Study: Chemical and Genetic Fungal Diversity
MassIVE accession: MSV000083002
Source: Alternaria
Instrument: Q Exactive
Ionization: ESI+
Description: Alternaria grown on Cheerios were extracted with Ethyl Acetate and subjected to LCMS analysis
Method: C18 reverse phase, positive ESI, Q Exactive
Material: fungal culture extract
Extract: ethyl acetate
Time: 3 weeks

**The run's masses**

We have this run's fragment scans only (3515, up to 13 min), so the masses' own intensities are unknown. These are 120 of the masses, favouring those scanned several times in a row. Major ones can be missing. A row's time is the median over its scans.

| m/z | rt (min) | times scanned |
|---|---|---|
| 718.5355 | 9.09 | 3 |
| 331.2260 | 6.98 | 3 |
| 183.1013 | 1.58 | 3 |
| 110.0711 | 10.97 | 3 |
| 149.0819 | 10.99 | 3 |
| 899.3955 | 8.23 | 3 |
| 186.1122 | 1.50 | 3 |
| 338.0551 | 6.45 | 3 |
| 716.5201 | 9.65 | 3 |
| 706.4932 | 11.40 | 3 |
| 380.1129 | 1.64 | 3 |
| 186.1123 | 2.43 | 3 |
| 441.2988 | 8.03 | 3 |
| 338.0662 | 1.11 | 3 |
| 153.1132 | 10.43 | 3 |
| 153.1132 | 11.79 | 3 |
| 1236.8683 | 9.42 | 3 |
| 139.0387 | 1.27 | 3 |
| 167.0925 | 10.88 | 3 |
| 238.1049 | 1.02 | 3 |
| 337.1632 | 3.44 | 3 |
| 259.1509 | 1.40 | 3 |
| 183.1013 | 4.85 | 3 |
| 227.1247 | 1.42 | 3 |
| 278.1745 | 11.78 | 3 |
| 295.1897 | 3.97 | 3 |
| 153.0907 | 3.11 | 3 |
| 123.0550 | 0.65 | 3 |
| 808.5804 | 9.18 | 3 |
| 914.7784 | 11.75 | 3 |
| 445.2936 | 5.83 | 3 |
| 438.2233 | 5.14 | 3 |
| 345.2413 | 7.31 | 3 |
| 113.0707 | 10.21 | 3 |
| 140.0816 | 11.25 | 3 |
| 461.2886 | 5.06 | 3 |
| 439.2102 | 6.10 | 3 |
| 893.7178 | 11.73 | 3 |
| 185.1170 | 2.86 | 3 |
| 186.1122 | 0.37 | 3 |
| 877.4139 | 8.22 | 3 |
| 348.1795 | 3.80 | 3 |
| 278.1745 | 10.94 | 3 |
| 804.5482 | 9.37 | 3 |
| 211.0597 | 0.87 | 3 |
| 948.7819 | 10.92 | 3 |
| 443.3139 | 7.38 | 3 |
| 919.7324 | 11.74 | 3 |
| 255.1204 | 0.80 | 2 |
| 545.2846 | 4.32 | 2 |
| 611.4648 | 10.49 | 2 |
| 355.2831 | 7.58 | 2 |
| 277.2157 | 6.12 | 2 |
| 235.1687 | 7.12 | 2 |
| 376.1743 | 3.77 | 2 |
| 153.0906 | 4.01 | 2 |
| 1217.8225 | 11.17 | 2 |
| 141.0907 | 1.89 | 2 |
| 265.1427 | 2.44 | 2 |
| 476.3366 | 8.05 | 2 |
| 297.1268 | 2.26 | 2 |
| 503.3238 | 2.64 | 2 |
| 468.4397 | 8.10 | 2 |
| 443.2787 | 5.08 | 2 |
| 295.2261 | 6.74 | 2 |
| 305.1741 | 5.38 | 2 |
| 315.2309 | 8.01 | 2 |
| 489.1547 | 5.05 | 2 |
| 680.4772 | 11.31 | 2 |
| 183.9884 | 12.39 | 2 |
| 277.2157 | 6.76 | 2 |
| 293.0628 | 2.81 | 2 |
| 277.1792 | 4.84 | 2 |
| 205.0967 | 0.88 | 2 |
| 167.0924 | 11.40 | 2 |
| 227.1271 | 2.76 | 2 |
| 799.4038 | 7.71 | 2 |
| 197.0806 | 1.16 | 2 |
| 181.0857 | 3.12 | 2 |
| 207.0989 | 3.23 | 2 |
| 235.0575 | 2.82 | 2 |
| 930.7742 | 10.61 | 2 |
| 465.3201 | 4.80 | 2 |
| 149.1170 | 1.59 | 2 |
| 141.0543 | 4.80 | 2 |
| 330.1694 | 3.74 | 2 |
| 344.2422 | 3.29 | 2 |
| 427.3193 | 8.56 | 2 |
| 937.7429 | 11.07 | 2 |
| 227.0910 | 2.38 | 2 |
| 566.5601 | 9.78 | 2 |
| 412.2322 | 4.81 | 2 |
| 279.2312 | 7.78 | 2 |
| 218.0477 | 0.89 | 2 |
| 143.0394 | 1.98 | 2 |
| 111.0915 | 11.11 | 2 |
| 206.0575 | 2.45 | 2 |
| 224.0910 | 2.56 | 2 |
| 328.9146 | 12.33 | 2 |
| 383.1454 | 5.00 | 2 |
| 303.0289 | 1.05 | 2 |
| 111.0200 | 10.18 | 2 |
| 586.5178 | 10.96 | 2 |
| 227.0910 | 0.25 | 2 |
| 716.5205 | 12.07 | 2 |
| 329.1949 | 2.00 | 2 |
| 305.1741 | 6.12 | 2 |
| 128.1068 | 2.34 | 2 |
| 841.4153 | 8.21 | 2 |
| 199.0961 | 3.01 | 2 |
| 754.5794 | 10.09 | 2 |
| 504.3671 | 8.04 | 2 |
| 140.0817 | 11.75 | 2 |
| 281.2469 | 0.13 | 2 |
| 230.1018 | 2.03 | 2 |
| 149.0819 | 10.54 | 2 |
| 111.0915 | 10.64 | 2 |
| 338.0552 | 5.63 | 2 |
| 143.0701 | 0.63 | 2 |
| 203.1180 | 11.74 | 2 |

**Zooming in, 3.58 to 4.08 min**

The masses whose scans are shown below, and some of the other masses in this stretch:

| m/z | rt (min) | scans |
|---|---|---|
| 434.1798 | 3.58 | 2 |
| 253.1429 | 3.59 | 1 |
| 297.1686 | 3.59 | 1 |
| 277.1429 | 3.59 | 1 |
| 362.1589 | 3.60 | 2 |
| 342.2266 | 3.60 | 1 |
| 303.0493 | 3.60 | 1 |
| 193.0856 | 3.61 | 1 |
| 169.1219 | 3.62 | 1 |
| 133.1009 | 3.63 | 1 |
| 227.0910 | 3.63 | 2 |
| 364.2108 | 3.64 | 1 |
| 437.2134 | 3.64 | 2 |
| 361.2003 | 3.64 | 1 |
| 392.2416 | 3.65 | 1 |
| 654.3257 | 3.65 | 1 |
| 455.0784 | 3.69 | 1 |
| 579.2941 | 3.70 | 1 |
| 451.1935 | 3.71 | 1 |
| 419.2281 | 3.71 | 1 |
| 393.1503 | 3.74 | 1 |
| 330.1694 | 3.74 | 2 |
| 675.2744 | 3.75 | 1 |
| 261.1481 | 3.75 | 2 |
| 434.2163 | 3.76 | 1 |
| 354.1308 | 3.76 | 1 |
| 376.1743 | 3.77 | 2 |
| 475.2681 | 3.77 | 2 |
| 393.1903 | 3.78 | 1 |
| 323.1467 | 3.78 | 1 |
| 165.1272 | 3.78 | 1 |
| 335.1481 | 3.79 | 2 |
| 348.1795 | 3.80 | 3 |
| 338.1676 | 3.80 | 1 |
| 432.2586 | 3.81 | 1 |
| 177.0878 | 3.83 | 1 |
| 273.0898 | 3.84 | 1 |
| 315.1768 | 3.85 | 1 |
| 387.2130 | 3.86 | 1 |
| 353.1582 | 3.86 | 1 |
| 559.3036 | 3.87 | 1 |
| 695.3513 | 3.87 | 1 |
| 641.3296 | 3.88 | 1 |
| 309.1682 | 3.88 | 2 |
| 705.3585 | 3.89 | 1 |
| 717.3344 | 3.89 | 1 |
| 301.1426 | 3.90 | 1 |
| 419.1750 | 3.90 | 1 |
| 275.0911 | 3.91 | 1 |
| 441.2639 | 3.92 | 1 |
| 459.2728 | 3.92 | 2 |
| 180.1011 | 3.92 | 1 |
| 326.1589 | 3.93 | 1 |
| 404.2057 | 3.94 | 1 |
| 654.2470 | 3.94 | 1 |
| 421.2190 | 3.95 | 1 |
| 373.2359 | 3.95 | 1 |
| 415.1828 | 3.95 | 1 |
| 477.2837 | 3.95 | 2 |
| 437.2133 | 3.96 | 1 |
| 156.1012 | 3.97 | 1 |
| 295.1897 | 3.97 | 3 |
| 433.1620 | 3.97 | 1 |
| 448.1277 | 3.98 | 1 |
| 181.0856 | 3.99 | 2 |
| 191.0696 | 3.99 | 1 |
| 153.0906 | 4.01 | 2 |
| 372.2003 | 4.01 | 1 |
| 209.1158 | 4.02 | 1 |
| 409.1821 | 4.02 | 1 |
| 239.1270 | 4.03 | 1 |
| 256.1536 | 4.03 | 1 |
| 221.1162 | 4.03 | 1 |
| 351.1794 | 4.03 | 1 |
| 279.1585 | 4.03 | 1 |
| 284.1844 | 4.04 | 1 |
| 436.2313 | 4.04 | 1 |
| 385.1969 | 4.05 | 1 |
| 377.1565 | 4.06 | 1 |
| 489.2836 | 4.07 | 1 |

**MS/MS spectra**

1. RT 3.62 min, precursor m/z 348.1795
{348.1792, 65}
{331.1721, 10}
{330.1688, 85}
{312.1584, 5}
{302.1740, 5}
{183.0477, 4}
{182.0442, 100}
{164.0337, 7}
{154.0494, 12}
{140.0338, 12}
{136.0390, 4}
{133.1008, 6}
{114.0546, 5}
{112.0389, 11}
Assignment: Composition C19H26NO5+; not identified further.
Peaks:
  348.1792: C19H26NO5+ precursor
  330.1688: C19H24NO4+ (H2O lost)
  312.1584: C19H22NO3+ (2 H2O lost)
  302.1740: C18H24NO3+ (CH2O2 lost)
  182.0442: C8H8NO4+
  164.0337: C8H6NO3+
  154.0494: C7H8NO3+
  140.0338: C6H6NO3+
  136.0390: C7H6NO2+
  133.1008: C10H13+
  114.0546: C5H8NO2+
  112.0389: C5H6NO2+

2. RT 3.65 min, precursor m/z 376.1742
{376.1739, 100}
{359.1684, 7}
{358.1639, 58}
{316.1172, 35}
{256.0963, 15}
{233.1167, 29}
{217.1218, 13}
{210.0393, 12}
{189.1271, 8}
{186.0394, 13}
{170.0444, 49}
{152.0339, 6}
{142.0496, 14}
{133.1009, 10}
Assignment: Ion C20H26NO6+, likely [M+H]+ of C20H25NO6; structure open.
Peaks:
  376.1739: C20H26NO6+ precursor
  358.1639: C20H24NO5+ (H2O lost)
  316.1172: C17H18NO5+ (C3H8O lost)
  256.0963: C15H14NO3+
  233.1167: C14H17O3+
  217.1218: C14H17O2+
  210.0393: C9H8NO5+
  189.1271: C13H17O+
  186.0394: C7H8NO5+
  170.0444: C7H8NO4+
  152.0339: C7H6NO3+
  142.0496: C6H8NO3+
  133.1009: C10H13+

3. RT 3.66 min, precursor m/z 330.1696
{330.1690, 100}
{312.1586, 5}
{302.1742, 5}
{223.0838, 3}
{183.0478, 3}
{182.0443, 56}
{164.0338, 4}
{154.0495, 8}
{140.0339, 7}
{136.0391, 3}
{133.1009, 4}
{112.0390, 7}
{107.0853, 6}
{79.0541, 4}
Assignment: Composition C19H24NO4+; not identified further.
Peaks:
  330.1690: C19H24NO4+ precursor
  312.1586: C19H22NO3+ (H2O lost)
  302.1742: C18H24NO3+ (CO lost)
  182.0443: C8H8NO4+
  164.0338: C8H6NO3+
  154.0495: C7H8NO3+
  140.0339: C6H6NO3+
  136.0391: C7H6NO2+
  133.1009: C10H13+
  112.0390: C5H6NO2+
  107.0853: C8H11+
  79.0541: C6H7+

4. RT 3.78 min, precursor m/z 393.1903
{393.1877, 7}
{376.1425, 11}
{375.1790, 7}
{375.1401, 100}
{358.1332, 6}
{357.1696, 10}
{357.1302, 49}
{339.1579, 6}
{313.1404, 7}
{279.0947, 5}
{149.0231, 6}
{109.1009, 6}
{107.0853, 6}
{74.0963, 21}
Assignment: Ion formula probably C21H29O7+. This scan alone may not settle the call. Some main peaks are unassigned, so the spectrum may be mixed.

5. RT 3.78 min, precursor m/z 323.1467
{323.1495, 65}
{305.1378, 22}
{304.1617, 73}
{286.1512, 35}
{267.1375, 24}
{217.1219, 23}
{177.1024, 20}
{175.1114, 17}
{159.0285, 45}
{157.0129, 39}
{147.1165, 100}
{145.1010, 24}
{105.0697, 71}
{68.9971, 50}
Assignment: Ion formula probably C17H23O6+. This spectrum alone may not be enough to confirm it.
Peaks:
  323.1495: C17H23O6+ precursor
  305.1378: C17H21O5+ (H2O lost)
  217.1219: C14H17O2+
  175.1114: C12H15O+
  159.0285: C6H7O5+
  157.0129: C6H5O5+
  147.1165: C11H15+
  145.1010: C11H13+
  105.0697: C8H9+
  68.9971: C3HO2+

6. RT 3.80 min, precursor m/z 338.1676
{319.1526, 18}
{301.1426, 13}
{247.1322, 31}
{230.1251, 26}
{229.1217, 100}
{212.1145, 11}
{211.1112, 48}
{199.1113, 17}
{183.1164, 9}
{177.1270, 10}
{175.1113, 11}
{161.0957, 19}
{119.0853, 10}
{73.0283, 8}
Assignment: Low-mass fragments fit 119.0853 C9H11+, 73.0283 C3H5O2+.

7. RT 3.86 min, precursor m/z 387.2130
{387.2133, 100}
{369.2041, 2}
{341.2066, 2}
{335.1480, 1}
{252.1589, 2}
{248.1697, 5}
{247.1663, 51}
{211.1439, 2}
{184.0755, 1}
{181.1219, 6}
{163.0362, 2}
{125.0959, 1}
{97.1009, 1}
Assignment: Ion C21H32NaO5+, likely [M+Na]+ of C21H32O5; structure open.
Peaks:
  387.2133: C21H32NaO5+ precursor
  247.1663: C14H24NaO2+
  181.1219: C11H17O2+
  163.0362: C7H8NaO3+
Candidates for C21H32O5 [M+Na]+, with the chance of each:
  Talarolutin B, CC1CC(=O)C2=C(O1)OC1(C)CCC3C(C)(C)C(O)CC(O)C3(C)C1C2: 0.21
  Tricycloalternarene 6a, CC(CCC(O)C(C)(C)O)C1=CCC2(C)OC3=C(CC12)C(=O)CCC3O: 0.11
  Tricycloalternarene E, CC(CO)CCCC(C)C1=CCC2(C)OC3=C(CC12O)C(=O)C(O)CC3: 0.11
  Tricycloalternarene 6b, CC(CCC(O)C(C)(C)O)C1=CCC2(C)OC3=C(CC12)C(=O)C(O)CC3: 0.08
  none of these: 0.49

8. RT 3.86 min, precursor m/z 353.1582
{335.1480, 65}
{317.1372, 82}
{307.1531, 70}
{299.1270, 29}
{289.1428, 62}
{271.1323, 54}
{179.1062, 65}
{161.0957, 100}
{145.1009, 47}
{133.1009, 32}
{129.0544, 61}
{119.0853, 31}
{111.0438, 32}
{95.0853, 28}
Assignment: Ion C18H25O7+, likely [M+H]+ of C18H24O7; structure open.
Peaks:
  335.1480: C18H23O6+ (H2O lost)
  317.1372: C18H21O5+ (2 H2O lost)
  307.1531: C17H23O5+ (CH2O2 lost)
  299.1270: C18H19O4+ (3 H2O lost)
  289.1428: C17H21O4+ (CH2O2 + H2O lost)
  271.1323: C17H19O3+
  179.1062: C11H15O2+
  161.0957: C11H13O+
  145.1009: C11H13+
  133.1009: C10H13+
  129.0544: C6H9O3+
  119.0853: C9H11+
  111.0438: C6H7O2+
  95.0853: C7H11+

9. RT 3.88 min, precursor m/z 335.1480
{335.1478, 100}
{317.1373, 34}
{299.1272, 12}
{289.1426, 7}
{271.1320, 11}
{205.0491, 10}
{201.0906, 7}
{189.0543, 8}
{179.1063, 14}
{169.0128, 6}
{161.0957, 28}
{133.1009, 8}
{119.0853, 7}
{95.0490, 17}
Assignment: Comes out with scan 8, and together they fit one molecule, C18H24O7, as [M+H]+ there and [M+H-H2O]+ here. That would make the ion C18H23O6+.
Peaks:
  335.1478: C18H23O6+ precursor
  317.1373: C18H21O5+ (H2O lost)
  299.1272: C18H19O4+ (2 H2O lost)
  289.1426: C17H21O4+ (CH2O2 lost)
  271.1320: C17H19O3+ (CH2O2 + H2O lost)
  205.0491: C11H9O4+
  201.0906: C13H13O2+
  189.0543: C11H9O3+
  179.1063: C11H15O2+
  169.0128: C7H5O5+
  161.0957: C11H13O+
  133.1009: C10H13+
  119.0853: C9H11+
  95.0490: C6H7O+

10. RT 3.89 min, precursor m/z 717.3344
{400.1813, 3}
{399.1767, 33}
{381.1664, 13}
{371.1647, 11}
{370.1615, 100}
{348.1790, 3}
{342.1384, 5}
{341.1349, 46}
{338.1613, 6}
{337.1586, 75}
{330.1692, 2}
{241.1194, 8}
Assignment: Ranked ion formulas (unconfirmed): C38H50N2NaO10+ 0.29.

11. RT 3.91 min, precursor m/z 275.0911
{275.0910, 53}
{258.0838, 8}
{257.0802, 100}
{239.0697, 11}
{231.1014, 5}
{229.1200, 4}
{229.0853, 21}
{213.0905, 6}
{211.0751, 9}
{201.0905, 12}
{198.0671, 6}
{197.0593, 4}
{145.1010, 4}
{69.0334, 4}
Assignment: Composition C15H15O5+; not identified further.
Peaks:
  275.0910: C15H15O5+ precursor
  257.0802: C15H13O4+ (H2O lost)
  239.0697: C15H11O3+ (2 H2O lost)
  231.1014: C14H15O3+ (CO2 lost)
  229.0853: C14H13O3+ (CH2O2 lost)
  213.0905: C14H13O2+ (CH2O3 lost)
  211.0751: C14H11O2+ (CH2O2 + H2O lost)
  201.0905: C13H13O2+ (C2H2O3 lost)
  197.0593: C13H9O2+ (C2H6O3 lost)

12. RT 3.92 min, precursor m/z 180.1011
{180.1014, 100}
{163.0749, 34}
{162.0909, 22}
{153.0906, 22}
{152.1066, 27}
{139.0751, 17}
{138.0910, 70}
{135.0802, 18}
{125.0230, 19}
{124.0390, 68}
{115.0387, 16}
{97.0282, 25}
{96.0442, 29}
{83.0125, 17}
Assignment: Ion formula probably C10H14NO2+.
Peaks:
  180.1014: C10H14NO2+ precursor
  163.0749: C10H11O2+ (NH3 lost)
  162.0909: C10H12NO+ (H2O lost)
  153.0906: C9H13O2+ (HCN lost)
  152.1066: C9H14NO+ (CO lost)
  139.0751: C8H11O2+ (C2H3N lost)
  138.0910: C8H12NO+ (C2H2O lost)
  135.0802: C9H11O+ (CH3NO lost)
  124.0390: C6H6NO2+ (C4H8 lost)
  97.0282: C5H5O2+ (C5H9N lost)
  96.0442: C5H6NO+ (C5H8O lost)
  83.0125: C4H3O2+ (C6H11N lost)

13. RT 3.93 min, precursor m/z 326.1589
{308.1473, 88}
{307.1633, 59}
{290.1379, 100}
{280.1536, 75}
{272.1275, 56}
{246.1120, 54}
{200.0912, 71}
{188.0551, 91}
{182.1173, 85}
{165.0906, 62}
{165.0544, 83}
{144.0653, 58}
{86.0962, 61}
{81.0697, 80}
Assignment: Ion C16H24NO6+, likely [M+H]+ of C16H23NO6; structure open.
Peaks:
  290.1379: C16H20NO4+ (2 H2O lost)
  280.1536: C15H22NO4+ (CH2O2 lost)
  272.1275: C16H18NO3+ (3 H2O lost)
  246.1120: C14H16NO3+
  200.0912: C9H14NO4+
  188.0551: C7H10NO5+
  182.1173: C10H16NO2+
  165.0906: C10H13O2+
  165.0544: C9H9O3+
  144.0653: C6H10NO3+
  86.0962: C5H12N+
  81.0697: C6H9+

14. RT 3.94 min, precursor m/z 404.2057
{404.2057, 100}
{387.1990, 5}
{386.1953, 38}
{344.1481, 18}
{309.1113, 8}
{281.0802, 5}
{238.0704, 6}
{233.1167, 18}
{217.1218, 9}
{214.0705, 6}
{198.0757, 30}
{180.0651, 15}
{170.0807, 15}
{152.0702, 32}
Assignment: Ion C22H30NO6+, likely [M+H]+ of C22H29NO6; structure open.
Peaks:
  404.2057: C22H30NO6+ precursor
  386.1953: C22H28NO5+ (H2O lost)
  344.1481: C19H22NO5+ (C3H8O lost)
  309.1113: C19H17O4+
  238.0704: C11H12NO5+
  233.1167: C14H17O3+
  217.1218: C14H17O2+
  214.0705: C9H12NO5+
  198.0757: C9H12NO4+
  180.0651: C9H10NO3+
  170.0807: C8H12NO3+
  152.0702: C8H10NO2+

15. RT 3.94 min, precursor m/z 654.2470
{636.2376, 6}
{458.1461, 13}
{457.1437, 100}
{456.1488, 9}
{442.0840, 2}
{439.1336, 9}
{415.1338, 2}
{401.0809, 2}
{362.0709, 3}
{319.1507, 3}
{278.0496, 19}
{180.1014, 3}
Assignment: Formula C28H34F3N7O8 ([M+H]+), rings plus double bonds: 14. No structure assigned.
Peaks:
  636.2376: C28H33F3N7O7+ (H2O lost)

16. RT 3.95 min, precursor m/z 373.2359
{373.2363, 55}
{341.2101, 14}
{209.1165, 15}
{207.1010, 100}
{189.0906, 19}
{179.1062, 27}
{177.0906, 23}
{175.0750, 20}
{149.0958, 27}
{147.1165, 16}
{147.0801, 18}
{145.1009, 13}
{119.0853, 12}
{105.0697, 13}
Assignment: The ion is best explained as C23H33O4+.
Peaks:
  373.2363: C23H33O4+ precursor
  341.2101: C22H29O3+ (CH4O lost)
  209.1165: C12H17O3+
  207.1010: C12H15O3+
  189.0906: C12H13O2+
  179.1062: C11H15O2+
  177.0906: C11H13O2+
  175.0750: C11H11O2+
  149.0958: C10H13O+
  147.1165: C11H15+
  147.0801: C10H11O+
  145.1009: C11H13+
  119.0853: C9H11+
  105.0697: C8H9+

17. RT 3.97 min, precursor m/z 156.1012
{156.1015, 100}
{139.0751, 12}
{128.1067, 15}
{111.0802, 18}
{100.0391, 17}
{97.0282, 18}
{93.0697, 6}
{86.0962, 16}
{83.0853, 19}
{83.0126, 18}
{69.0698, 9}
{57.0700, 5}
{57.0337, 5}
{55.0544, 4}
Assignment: Ion C8H14NO2+, likely [M+H]+ of C8H13NO2; structure open.
Peaks:
  156.1015: C8H14NO2+ precursor
  139.0751: C8H11O2+ (NH3 lost)
  128.1067: C7H14NO+ (CO lost)
  111.0802: C7H11O+ (CH3NO lost)
  100.0391: C4H6NO2+ (C4H8 lost)
  97.0282: C5H5O2+ (C3H9N lost)
  93.0697: C7H9+ (CH5NO2 lost)
  86.0962: C5H12N+ (C3H2O2 lost)
  83.0853: C6H11+ (C2H3NO2 lost)
  83.0126: C4H3O2+ (C4H11N lost)
  69.0698: C5H9+ (C3H5NO2 lost)
  57.0700: C4H9+ (C4H5NO2 lost)
  57.0337: C3H5O+ (C5H9NO lost)
  55.0544: C4H7+
Candidates for C8H13NO2 [M+H]+, with the chance of each:
  2-butan-2-yl-3-hydroxy-1,2-dihydropyrrol-5-one, CCC(C)C1NC(=O)C=C1O: 0.09
  3-hydroxy-2-(2-methylpropyl)-1,2-dihydropyrrol-5-one, CC(C)CC1NC(=O)C=C1O: 0.04
  none of these: 0.87

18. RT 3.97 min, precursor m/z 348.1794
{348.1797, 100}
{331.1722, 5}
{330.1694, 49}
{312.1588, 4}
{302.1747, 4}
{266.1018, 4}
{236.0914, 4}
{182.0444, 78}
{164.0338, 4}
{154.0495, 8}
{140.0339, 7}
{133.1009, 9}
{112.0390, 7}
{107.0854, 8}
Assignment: Ion C19H26NO5+, likely [M+H]+ of C19H25NO5; structure open.
Peaks:
  348.1797: C19H26NO5+ precursor
  330.1694: C19H24NO4+ (H2O lost)
  312.1588: C19H22NO3+ (2 H2O lost)
  302.1747: C18H24NO3+ (CH2O2 lost)
  266.1018: C13H16NO5+ (C6H10 lost)
  236.0914: C12H14NO4+
  182.0444: C8H8NO4+
  164.0338: C8H6NO3+
  154.0495: C7H8NO3+
  140.0339: C6H6NO3+
  133.1009: C10H13+
  112.0390: C5H6NO2+
  107.0854: C8H11+

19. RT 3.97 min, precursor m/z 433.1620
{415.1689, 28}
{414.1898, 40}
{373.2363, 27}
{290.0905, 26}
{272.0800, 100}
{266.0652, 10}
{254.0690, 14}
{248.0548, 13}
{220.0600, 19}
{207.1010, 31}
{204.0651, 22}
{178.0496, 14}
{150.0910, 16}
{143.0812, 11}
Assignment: Low-mass fragments fit 150.0910 C9H12NO+, 143.0812 C6H11N2O2+.

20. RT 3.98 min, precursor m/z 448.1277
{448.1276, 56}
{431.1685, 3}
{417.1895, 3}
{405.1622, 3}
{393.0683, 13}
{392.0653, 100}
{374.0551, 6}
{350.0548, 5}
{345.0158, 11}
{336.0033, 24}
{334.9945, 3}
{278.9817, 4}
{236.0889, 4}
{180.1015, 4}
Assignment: Reads as metal adduct ion.

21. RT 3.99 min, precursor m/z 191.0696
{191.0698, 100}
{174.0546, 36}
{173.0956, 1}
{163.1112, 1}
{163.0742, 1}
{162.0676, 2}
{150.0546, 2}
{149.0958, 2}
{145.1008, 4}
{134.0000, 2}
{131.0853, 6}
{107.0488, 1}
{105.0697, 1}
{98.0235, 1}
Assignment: Probably not a sample metabolite as such: calcium adduct ion, CaC5H15N2O3+.

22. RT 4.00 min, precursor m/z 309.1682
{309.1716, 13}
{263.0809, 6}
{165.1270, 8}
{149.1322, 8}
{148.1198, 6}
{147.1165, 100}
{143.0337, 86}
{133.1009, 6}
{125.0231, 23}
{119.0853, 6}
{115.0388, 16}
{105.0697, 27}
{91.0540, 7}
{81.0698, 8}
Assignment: Ranked ion formulas (unconfirmed): C17H25O5+ 0.88. If C17H25O5+: assigned ions: 165.1270 C11H17O+, 149.1322 C11H17+, 147.1165 C11H15+, 143.0337 C6H7O4+, 133.1009 C10H13+, 125.0231 C6H5O3+, 119.0853 C9H11+, 115.0388 C5H7O3+, 105.0697 C8H9+, 91.0540 C7H7+, 81.0698 C6H9+. Mass differences fit C6H10O5 to 147.1165.

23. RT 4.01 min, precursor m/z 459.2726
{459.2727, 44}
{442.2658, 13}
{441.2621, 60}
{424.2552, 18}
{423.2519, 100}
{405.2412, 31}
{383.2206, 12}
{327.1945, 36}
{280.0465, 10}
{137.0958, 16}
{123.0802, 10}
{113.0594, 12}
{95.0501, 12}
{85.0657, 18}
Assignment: Composition C27H39O6+; not identified further. Class: Steroids and steroid derivatives.
Peaks:
  459.2727: C27H39O6+ precursor
  441.2621: C27H37O5+ (H2O lost)
  423.2519: C27H35O4+ (2 H2O lost)
  405.2412: C27H33O3+ (3 H2O lost)
  383.2206: C24H31O4+ (C3H8O2 lost)
  327.1945: C21H27O3+
  137.0958: C9H13O+
  123.0802: C8H11O+
  113.0594: C6H9O2+

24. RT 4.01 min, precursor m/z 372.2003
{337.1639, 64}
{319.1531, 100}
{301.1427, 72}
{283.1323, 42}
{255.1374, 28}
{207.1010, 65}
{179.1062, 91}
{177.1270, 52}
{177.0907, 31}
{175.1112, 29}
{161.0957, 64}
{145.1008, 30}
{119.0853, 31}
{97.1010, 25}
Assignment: Ion C18H30NO7+, likely [M+NH4]+ of C18H26O7; structure open.
Peaks:
  337.1639: C18H25O6+ (H2O + NH3 lost)
  319.1531: C18H23O5+ (2 H2O + NH3 lost)
  301.1427: C18H21O4+
  283.1323: C18H19O3+
  255.1374: C17H19O2+
  207.1010: C12H15O3+
  179.1062: C11H15O2+
  177.1270: C12H17O+
  177.0907: C11H13O2+
  175.1112: C12H15O+
  161.0957: C11H13O+
  145.1008: C11H13+
  119.0853: C9H11+
  97.1010: C7H13+

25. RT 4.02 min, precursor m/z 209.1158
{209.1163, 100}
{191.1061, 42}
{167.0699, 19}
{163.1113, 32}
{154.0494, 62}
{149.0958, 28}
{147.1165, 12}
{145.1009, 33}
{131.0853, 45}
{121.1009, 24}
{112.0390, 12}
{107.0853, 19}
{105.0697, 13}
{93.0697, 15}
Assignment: Composition C12H17O3+; not identified further.
Peaks:
  209.1163: C12H17O3+ precursor
  191.1061: C12H15O2+ (H2O lost)
  167.0699: C9H11O3+ (C3H6 lost)
  163.1113: C11H15O+ (CH2O2 lost)
  149.0958: C10H13O+ (C2H4O2 lost)
  147.1165: C11H15+ (CH2O3 lost)
  145.1009: C11H13+ (CH2O2 + H2O lost)
  131.0853: C10H11+ (C2H6O3 lost)
  121.1009: C9H13+ (C3H4O3 lost)
  107.0853: C8H11+
  105.0697: C8H9+
  93.0697: C7H9+

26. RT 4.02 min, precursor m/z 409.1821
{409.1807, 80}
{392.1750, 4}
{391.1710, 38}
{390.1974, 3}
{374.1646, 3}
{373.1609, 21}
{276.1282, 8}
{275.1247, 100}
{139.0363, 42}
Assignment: Ion C19H30NaO8+, likely [M+Na]+ of C19H30O8; structure open.
Peaks:
  409.1807: C19H30NaO8+ precursor
  391.1710: C19H28NaO7+ (H2O lost)
  275.1247: C14H20NaO4+
  139.0363: C5H8NaO3+

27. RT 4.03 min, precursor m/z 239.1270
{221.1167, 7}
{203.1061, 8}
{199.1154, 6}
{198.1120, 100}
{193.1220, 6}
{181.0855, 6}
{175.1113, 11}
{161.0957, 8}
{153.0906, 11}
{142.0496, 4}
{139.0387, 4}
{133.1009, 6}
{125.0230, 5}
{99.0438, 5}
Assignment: Ion C13H19O4+, likely [M+H]+ of C13H18O4; structure open. Some main peaks are unassigned, so the spectrum may be mixed.

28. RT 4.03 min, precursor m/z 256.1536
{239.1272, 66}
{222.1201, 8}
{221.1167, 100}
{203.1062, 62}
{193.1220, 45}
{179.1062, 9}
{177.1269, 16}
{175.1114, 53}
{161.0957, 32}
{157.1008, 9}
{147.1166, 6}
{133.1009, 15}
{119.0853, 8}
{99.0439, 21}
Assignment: Elutes with scan 27, and the two masses fit one molecule, C13H18O4, as [M+H]+ there and [M+NH4]+ here. So this ion is probably C13H22NO4+.
Peaks:
  239.1272: C13H19O4+ (NH3 lost)
  221.1167: C13H17O3+ (H2O + NH3 lost)
  203.1062: C13H15O2+ (2 H2O + NH3 lost)
  193.1220: C12H17O2+ (CH5NO2 lost)
  179.1062: C11H15O2+ (C2H7NO2 lost)
  177.1269: C12H17O+ (CH5NO3 lost)
  175.1114: C12H15O+
  161.0957: C11H13O+
  157.1008: C12H13+
  147.1166: C11H15+
  133.1009: C10H13+
  119.0853: C9H11+
  99.0439: C5H7O2+
Candidates for C13H18O4 [M+NH4]+, with the chance of each:
  CC12CCC(O)(CC=CC3CC(=O)OC3C1)O2: 0.06
  CC12CCC(=O)C(CCC(=O)O)C1CCC2=O: 0.05
  none of these: 0.89

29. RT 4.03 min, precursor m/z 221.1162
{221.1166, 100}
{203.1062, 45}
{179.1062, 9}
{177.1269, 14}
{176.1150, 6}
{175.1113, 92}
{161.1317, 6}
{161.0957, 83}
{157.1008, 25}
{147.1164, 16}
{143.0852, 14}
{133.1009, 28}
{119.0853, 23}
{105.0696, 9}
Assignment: Comes out with scan 27, and together they fit one molecule, C13H18O4, as [M+H]+ there and [M+H-H2O]+ here. The ion is then C13H17O3+.
Peaks:
  221.1166: C13H17O3+ precursor
  203.1062: C13H15O2+ (H2O lost)
  179.1062: C11H15O2+ (C2H2O lost)
  177.1269: C12H17O+ (CO2 lost)
  175.1113: C12H15O+ (CH2O2 lost)
  161.0957: C11H13O+ (C2H4O2 lost)
  157.1008: C12H13+ (CH2O2 + H2O lost)
  147.1164: C11H15+ (C2H2O3 lost)
  143.0852: C11H11+ (C2H6O3 lost)
  133.1009: C10H13+ (C3H4O3 lost)
  119.0853: C9H11+
  105.0696: C8H9+

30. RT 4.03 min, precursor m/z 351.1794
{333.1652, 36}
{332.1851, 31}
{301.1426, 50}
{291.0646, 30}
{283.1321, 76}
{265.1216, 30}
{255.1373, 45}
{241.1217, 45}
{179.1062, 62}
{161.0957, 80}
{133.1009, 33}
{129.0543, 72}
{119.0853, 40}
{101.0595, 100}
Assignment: Composition C19H27O6+; not identified further.
Peaks:
  301.1426: C18H21O4+
  283.1321: C18H19O3+
  265.1216: C18H17O2+
  255.1373: C17H19O2+
  241.1217: C16H17O2+
  179.1062: C11H15O2+
  161.0957: C11H13O+
  133.1009: C10H13+
  129.0543: C6H9O3+
  119.0853: C9H11+
  101.0595: C5H9O2+

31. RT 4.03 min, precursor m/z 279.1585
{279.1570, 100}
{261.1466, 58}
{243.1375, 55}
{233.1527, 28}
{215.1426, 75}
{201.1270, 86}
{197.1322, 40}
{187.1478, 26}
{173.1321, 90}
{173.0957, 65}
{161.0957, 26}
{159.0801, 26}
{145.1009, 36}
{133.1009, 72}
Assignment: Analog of Damsin (C=C1C(=O)OC2C1CCC(C)C1CCC(=O)C12C); mass difference +30.0106, +CH2O. Ion C16H23O4+, neutral C16H22O4. The scaffold is a hypothesis.
Peaks:
  279.1570: C16H23O4+ precursor
  243.1375: C16H19O2+ (2 H2O lost)
  233.1527: C15H21O2+ (CH2O2 lost)
  215.1426: C15H19O+ (CH2O2 + H2O lost)
  201.1270: C14H17O+ (C2H6O3 lost)
  187.1478: C14H19+ (C2H4O4 lost)
  173.0957: C12H13O+
  161.0957: C11H13O+
  159.0801: C11H11O+
  145.1009: C11H13+
  133.1009: C10H13+

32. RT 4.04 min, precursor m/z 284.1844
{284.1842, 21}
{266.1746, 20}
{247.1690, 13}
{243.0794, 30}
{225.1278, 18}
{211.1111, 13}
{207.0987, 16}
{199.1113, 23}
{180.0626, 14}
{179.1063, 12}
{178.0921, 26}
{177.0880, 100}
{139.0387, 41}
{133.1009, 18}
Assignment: Ion C15H26NO4+, likely [M+NH4]+ of C15H22O4; structure open. Some main peaks are unassigned, so the spectrum may be mixed.

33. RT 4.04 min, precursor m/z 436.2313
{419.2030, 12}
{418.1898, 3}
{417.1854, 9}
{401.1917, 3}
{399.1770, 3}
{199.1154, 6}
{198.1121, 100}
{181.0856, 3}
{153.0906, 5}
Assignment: Ranked ion formulas (unconfirmed): C18H39KNO8+ 0.65. If C18H39KNO8+: assigned ions: 419.2030 C18H36KO8+, 198.1121 C10H16NO3+, 153.0906 C9H13O2+.

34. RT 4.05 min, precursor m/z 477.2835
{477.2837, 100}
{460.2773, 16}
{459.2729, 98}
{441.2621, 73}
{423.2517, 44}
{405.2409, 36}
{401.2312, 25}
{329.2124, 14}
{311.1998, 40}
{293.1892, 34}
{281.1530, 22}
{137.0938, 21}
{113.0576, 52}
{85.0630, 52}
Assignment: Ion C27H41O7+, likely [M+H]+ of C27H40O7; structure open.
Peaks:
  477.2837: C27H41O7+ precursor
  459.2729: C27H39O6+ (H2O lost)
  441.2621: C27H37O5+ (2 H2O lost)
  423.2517: C27H35O4+ (3 H2O lost)
  405.2409: C27H33O3+
  401.2312: C24H33O5+ (C3H8O2 lost)
  311.1998: C21H27O2+

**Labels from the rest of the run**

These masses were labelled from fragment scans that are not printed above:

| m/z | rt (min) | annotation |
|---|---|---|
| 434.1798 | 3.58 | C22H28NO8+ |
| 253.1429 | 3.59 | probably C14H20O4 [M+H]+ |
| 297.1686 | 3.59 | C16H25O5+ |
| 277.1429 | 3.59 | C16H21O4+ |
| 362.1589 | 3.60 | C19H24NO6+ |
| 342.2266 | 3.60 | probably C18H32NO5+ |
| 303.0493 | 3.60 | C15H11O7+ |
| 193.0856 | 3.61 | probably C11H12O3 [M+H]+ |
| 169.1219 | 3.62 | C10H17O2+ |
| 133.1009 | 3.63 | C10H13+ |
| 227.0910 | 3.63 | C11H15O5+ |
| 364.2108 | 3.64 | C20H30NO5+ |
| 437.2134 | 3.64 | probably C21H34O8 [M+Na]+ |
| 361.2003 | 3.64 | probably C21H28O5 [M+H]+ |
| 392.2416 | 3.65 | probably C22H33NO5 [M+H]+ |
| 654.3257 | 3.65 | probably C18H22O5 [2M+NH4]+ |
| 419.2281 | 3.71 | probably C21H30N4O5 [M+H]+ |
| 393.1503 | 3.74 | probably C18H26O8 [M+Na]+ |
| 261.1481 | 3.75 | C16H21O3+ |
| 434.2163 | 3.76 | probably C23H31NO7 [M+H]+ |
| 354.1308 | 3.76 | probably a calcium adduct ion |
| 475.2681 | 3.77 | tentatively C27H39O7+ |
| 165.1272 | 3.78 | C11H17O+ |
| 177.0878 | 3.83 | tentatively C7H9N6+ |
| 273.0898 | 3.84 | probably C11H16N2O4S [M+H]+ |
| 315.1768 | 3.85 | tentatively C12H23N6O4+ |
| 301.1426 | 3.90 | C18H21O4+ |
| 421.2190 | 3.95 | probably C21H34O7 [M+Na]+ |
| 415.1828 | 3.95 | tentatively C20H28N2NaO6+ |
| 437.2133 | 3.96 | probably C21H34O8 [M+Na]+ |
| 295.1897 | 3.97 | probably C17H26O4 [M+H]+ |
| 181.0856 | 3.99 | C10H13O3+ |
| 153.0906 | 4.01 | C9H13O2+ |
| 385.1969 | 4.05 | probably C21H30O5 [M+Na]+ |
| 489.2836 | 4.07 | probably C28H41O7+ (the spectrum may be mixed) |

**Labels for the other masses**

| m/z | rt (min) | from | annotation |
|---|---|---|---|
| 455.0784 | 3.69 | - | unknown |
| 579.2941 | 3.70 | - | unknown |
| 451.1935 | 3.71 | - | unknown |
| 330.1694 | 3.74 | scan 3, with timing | probably [M+H-H2O]+ of the molecule that gives 348.1795 (C19H25NO5) |
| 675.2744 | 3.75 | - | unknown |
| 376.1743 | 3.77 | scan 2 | probably C20H25NO6 [M+H]+ |
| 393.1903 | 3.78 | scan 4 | tentatively C21H29O7+ (the spectrum may be mixed) |
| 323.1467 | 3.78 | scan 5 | tentatively C17H23O6+ |
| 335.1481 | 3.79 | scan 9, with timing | probably [M+H-H2O]+ of the molecule that gives 353.1582 (C18H24O7) |
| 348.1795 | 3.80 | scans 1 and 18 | probably C19H25NO5 [M+H]+ |
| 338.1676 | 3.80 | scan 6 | unknown |
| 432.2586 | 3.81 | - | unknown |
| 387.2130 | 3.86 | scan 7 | probably C21H32O5 [M+Na]+ |
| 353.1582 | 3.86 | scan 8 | probably C18H24O7 [M+H]+ |
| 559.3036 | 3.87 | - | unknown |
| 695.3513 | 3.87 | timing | probably [2M+H]+ of the molecule that gives 348.1795 (C19H25NO5) |
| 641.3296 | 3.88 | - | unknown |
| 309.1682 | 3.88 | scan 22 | unknown |
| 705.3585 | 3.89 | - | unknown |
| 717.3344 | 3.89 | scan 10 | unknown |
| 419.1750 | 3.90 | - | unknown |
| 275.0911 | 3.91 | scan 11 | C15H15O5+ |
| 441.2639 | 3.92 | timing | probably [M+H-2H2O]+ of the molecule that gives 477.2837 (C27H40O7) |
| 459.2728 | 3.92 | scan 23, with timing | probably [M+H-H2O]+ of the molecule that gives 477.2837 (C27H40O7) |
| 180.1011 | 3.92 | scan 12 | tentatively C10H14NO2+ |
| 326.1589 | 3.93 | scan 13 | probably C16H23NO6 [M+H]+ |
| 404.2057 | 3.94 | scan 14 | probably C22H29NO6 [M+H]+ |
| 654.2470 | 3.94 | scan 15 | probably C28H34F3N7O8 [M+H]+ |
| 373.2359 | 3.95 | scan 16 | C23H33O4+ |
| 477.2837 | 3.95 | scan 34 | probably C27H40O7 [M+H]+ |
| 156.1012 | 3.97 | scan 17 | probably C8H13NO2 [M+H]+ |
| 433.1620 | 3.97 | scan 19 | unknown |
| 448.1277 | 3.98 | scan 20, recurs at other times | probably a metal adduct ion (perhaps background, or a peak's tail) |
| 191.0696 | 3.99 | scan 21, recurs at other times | probably a calcium adduct ion (perhaps background, or a peak's tail) |
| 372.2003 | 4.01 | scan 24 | probably C18H26O7 [M+NH4]+ |
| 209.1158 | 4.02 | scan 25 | C12H17O3+ |
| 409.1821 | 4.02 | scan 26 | probably C19H30O8 [M+Na]+ |
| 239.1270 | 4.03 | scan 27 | probably C13H18O4 [M+H]+ (the spectrum may be mixed) |
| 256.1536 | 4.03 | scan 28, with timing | probably [M+NH4]+ of the molecule that gives 239.1270 (C13H18O4) |
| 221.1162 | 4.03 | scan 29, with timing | probably [M+H-H2O]+ of the molecule that gives 239.1270 (C13H18O4) |
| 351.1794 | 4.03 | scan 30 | C19H27O6+ |
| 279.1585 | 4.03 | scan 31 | C16H23O4+ |
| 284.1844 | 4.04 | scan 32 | probably C15H22O4 [M+NH4]+ (the spectrum may be mixed) |
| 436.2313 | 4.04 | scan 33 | unknown |
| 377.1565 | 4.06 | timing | probably [M+Na]+ of the molecule that gives 372.2003 (C18H26O7) |

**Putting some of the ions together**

- At 3.80 min, 3 masses probably come from one molecule, C19H25NO5: 348.1795 [M+H]+, 330.1694 [M+H-H2O]+ and 695.3513 [2M+H]+.
- At 3.86 min, 2 masses probably come from one molecule, C18H24O7: 353.1582 [M+H]+ and 335.1481 [M+H-H2O]+.
- At 3.95 min, 3 masses probably come from one molecule, C27H40O7: 477.2837 [M+H]+, 459.2728 [M+H-H2O]+ and 441.2639 [M+H-2H2O]+.
- At 4.01 min, 2 masses probably come from one molecule, C18H26O7: 372.2003 [M+NH4]+ and 377.1565 [M+Na]+.
- At 4.03 min, 3 masses probably come from one molecule, C13H18O4: 239.1270 [M+H]+, 256.1536 [M+NH4]+ and 221.1162 [M+H-H2O]+.